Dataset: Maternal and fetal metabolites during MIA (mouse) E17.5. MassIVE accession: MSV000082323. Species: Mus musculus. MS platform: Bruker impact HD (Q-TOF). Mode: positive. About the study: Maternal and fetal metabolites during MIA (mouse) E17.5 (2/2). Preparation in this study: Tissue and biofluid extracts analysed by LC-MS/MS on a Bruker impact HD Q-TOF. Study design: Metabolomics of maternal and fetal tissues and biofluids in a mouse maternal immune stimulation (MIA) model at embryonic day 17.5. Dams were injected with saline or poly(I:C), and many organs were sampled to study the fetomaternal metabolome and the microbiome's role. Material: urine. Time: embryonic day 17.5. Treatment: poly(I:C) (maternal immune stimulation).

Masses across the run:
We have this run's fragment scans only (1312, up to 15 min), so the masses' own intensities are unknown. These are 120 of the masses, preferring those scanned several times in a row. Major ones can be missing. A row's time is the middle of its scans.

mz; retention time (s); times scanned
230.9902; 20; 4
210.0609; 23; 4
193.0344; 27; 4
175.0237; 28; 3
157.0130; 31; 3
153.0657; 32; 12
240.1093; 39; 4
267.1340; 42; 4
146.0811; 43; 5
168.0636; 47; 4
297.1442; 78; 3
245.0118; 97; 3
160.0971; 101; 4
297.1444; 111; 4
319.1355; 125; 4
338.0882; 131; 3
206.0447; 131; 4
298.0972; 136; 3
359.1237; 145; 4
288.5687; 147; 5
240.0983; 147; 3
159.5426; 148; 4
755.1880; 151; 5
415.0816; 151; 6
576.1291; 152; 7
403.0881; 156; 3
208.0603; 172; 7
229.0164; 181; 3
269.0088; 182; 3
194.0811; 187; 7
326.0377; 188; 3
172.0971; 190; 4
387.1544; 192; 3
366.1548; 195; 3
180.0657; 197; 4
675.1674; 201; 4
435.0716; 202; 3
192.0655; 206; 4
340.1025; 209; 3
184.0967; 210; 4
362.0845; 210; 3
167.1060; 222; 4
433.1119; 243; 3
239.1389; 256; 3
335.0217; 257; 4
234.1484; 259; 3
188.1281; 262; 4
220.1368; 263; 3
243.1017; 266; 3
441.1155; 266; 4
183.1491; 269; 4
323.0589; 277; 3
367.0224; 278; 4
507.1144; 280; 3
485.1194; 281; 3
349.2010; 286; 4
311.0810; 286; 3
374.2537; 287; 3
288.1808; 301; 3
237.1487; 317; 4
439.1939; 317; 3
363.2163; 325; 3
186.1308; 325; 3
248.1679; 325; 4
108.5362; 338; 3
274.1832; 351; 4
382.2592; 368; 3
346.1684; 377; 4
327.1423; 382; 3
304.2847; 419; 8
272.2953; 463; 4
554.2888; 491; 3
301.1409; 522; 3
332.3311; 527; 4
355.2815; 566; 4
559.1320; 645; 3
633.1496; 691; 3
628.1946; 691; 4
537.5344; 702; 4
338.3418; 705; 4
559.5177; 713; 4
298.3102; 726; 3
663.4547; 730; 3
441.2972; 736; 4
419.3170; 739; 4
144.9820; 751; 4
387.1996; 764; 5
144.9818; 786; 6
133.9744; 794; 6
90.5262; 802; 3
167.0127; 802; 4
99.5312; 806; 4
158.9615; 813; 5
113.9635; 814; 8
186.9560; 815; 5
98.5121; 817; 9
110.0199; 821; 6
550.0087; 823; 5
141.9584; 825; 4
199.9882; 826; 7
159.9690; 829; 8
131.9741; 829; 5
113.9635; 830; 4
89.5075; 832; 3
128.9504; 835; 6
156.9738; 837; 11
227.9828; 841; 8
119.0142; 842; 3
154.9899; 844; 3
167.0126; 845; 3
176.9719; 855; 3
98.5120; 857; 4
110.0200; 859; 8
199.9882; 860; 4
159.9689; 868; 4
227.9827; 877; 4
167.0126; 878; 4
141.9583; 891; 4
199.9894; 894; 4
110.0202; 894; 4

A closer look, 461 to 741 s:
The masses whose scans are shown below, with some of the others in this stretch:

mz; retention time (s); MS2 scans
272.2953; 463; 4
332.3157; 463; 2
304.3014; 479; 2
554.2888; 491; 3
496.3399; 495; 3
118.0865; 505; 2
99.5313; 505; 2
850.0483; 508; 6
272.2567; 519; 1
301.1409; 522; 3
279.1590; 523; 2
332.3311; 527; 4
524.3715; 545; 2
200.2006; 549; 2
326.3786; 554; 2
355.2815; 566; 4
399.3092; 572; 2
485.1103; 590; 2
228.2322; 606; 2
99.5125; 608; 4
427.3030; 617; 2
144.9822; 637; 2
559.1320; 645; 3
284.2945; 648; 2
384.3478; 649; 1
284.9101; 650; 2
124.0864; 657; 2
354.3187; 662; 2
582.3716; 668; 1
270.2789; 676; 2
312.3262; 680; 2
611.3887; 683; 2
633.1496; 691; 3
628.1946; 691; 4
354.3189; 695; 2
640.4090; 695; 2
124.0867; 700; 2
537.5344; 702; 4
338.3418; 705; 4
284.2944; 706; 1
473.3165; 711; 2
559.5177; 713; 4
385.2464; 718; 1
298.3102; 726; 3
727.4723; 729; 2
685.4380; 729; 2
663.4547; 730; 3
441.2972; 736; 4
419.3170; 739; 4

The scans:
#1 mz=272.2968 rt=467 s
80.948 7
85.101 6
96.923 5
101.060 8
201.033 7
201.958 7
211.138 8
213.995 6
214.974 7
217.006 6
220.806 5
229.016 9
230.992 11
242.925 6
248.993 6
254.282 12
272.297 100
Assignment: Tentative composition C17H38NO+. A better scan would help confirm this.

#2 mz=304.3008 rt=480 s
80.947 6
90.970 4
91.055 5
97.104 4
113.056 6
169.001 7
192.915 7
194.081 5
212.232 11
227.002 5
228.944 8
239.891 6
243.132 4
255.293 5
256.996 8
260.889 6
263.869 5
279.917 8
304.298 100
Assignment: Tentative composition C21H38N+.

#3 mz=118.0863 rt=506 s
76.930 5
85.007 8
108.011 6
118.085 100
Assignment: Tentative composition C5H12NO2+.

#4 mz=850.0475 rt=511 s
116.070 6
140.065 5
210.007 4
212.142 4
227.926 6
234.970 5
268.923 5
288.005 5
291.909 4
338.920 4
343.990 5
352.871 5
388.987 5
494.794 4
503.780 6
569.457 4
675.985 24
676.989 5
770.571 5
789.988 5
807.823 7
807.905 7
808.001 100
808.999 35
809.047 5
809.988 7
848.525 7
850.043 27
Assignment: Neutral losses: C3H6 to 808.001. No formula scored well. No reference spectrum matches.

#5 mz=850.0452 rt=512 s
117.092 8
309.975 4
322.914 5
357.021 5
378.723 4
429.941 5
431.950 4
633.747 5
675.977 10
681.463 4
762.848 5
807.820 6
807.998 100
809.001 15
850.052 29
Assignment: Neutral losses: C3H6 to 807.998. No formula scored well. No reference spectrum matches.

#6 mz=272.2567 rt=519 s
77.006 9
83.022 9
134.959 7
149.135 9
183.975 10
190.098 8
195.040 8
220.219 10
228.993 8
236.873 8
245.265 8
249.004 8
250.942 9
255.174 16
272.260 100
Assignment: Tentative composition C16H34NO2+. A better scan would help confirm this.

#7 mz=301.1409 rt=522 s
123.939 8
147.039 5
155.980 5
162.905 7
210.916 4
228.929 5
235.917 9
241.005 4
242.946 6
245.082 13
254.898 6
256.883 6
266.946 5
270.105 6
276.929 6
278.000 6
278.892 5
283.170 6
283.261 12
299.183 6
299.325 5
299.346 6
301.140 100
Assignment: Composition C16H22NaO4+; not identified further. Another ion of the same compound would help confirm this.

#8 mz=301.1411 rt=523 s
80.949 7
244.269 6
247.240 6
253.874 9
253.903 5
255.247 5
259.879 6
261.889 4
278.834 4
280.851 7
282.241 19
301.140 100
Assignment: Composition C16H22NaO4+; not identified further. Another ion of the same compound would help confirm this.

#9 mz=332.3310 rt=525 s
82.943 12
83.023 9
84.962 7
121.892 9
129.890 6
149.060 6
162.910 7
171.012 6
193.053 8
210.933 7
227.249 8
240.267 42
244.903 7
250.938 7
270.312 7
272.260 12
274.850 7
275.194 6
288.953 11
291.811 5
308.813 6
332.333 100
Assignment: Tentatively Benzyl-dimethyl-tetradecylammonium, CCCCCCCCCCCCCC[N+](C)(C)Cc1ccccc1 or a related isomer (C23H42N, [M]+).

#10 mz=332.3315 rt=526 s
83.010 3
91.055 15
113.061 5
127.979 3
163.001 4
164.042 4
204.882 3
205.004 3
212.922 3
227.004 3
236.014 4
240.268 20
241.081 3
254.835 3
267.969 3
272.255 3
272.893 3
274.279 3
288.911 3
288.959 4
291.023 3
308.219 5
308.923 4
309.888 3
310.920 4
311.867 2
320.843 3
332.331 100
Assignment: Peaks explained: 240.268 C16H34N+, 91.055 C7H7+. Tentatively Benzyl-dimethyl-tetradecylammonium, CCCCCCCCCCCCCC[N+](C)(C)Cc1ccccc1 or a related isomer (C23H42N, [M]+).

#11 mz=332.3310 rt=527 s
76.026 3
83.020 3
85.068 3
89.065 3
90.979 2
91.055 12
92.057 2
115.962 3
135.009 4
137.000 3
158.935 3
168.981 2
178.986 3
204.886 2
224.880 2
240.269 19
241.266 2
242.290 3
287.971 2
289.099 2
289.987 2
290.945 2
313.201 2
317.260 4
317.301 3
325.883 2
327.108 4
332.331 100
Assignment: Assigned ions: 240.269 C16H34N+, 91.055 C7H7+. Tentatively Benzyl-dimethyl-tetradecylammonium, CCCCCCCCCCCCCC[N+](C)(C)Cc1ccccc1 or a related isomer (C23H42N, [M]+).

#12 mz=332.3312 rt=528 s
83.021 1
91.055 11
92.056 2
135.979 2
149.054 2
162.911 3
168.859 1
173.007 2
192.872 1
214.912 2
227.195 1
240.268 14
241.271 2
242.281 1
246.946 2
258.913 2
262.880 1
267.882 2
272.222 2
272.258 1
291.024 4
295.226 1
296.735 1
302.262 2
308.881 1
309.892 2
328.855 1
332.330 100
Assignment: Fragments: 240.268 C16H34N+, 91.055 C7H7+. Tentatively Benzyl-dimethyl-tetradecylammonium, CCCCCCCCCCCCCC[N+](C)(C)Cc1ccccc1 or a related isomer (C23H42N, [M]+).

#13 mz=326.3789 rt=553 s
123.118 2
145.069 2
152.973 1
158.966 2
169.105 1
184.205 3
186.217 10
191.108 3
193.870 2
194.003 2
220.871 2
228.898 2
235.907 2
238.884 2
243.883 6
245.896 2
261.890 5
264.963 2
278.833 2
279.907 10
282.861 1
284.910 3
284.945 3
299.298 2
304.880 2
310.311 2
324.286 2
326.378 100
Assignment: Tentative composition C22H48N+.

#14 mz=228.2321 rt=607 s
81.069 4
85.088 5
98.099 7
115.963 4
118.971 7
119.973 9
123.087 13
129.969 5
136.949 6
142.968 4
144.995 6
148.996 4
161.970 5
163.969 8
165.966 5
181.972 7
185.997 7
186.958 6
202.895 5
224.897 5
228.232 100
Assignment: Tentative composition C14H30NO+. This spectrum alone may not be enough to confirm it.

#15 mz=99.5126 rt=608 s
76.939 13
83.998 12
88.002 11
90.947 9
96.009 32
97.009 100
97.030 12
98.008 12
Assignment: No formula scored well. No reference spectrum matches.

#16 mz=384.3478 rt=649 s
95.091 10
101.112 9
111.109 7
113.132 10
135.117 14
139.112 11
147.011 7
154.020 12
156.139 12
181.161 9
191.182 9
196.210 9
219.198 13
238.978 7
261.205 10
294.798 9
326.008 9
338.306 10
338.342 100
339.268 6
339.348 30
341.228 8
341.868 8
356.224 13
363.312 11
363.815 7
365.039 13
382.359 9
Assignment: Fragments: 338.342 C22H44NO+, 156.139 C9H18NO+, 135.117 C10H15+. Composition C23H46NO3+; not identified further.

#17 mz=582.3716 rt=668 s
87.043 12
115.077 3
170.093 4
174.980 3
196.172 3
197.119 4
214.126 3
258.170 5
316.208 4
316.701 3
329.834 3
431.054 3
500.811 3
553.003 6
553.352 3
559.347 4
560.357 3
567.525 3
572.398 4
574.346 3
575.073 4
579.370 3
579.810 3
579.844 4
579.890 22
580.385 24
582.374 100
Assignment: Tentative composition C28H57NO9P+. A better scan would help confirm this.

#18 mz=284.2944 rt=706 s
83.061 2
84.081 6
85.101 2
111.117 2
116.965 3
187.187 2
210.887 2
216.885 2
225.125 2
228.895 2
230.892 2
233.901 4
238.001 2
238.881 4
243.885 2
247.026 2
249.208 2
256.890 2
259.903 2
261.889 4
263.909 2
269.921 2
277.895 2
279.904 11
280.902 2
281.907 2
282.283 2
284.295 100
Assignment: Tentative composition C18H38NO+.

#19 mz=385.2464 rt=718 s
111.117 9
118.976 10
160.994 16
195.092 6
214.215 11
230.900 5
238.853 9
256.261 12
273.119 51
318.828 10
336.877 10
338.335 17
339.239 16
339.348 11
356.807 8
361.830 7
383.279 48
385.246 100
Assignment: Neutral losses: CH2O2 to 339.239. No formula scored well. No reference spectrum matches.

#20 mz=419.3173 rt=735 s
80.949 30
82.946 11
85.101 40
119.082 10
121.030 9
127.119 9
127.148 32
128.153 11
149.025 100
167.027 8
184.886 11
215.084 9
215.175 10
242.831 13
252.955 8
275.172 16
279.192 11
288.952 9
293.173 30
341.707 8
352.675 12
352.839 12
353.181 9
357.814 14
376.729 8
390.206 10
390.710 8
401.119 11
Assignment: Assigned product ions: 149.025 C8H5O3+, 85.101 C6H13+. Composition C26H43O4+; not identified further. Likely class: Benzene and substituted derivatives.

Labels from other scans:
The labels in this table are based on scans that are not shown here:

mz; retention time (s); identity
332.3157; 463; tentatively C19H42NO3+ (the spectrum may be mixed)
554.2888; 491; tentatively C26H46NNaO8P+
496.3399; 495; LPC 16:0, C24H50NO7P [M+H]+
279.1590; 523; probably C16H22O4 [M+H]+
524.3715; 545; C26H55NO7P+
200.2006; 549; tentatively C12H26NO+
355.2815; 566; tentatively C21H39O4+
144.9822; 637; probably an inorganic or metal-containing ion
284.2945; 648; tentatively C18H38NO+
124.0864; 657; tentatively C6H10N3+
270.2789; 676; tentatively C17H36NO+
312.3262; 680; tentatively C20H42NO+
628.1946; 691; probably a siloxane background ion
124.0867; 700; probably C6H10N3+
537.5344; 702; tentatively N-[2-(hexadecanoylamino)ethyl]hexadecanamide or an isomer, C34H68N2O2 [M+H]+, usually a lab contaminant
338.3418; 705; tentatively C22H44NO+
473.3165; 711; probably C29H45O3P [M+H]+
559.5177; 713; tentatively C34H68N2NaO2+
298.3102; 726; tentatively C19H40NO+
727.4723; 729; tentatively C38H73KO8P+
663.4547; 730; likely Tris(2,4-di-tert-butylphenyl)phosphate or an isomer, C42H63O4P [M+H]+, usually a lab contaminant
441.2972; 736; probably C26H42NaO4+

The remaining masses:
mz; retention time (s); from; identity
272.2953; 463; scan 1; tentatively C17H38NO+
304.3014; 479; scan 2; tentatively C21H38N+
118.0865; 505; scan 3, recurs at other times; tentatively C5H12NO2+ (perhaps background, or a peak's tail)
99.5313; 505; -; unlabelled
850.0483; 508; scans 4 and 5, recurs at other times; unlabelled (perhaps background, or a peak's tail)
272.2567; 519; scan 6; tentatively C16H34NO2+
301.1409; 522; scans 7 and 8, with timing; probably [M+Na]+ of the molecule that gives 279.1590 (C16H22O4)
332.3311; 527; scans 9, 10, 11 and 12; tentatively Benzyl-dimethyl-tetradecylammonium or an isomer, C23H42N [M]+, usually a lab contaminant
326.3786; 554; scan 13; tentatively C22H48N+
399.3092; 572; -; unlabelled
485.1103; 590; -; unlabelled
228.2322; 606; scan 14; tentatively C14H30NO+
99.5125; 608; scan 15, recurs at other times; unlabelled (perhaps background, or a peak's tail)
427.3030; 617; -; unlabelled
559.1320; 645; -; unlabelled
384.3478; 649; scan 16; C23H46NO3+
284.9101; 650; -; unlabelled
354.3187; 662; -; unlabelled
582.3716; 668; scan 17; tentatively C28H57NO9P+
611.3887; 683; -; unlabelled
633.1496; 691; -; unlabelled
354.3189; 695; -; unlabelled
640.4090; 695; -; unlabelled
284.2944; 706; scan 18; tentatively C18H38NO+
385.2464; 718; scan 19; unlabelled
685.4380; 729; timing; probably [M+Na]+ of the molecule that gives 663.4547 (likely Tris(2,4-di-tert-butylphenyl)phosphate or an isomer), usually a lab contaminant
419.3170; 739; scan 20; C26H43O4+

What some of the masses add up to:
- At 523 s, 2 masses probably come from one molecule, C16H22O4: 279.1590 [M+H]+ and 301.1409 [M+Na]+.
- At 730 s, 2 masses probably come from one molecule, likely Tris(2,4-di-tert-butylphenyl)phosphate or an isomer (C42H63O4P), usually a lab contaminant: 663.4547 [M+H]+ and 685.4380 [M+Na]+.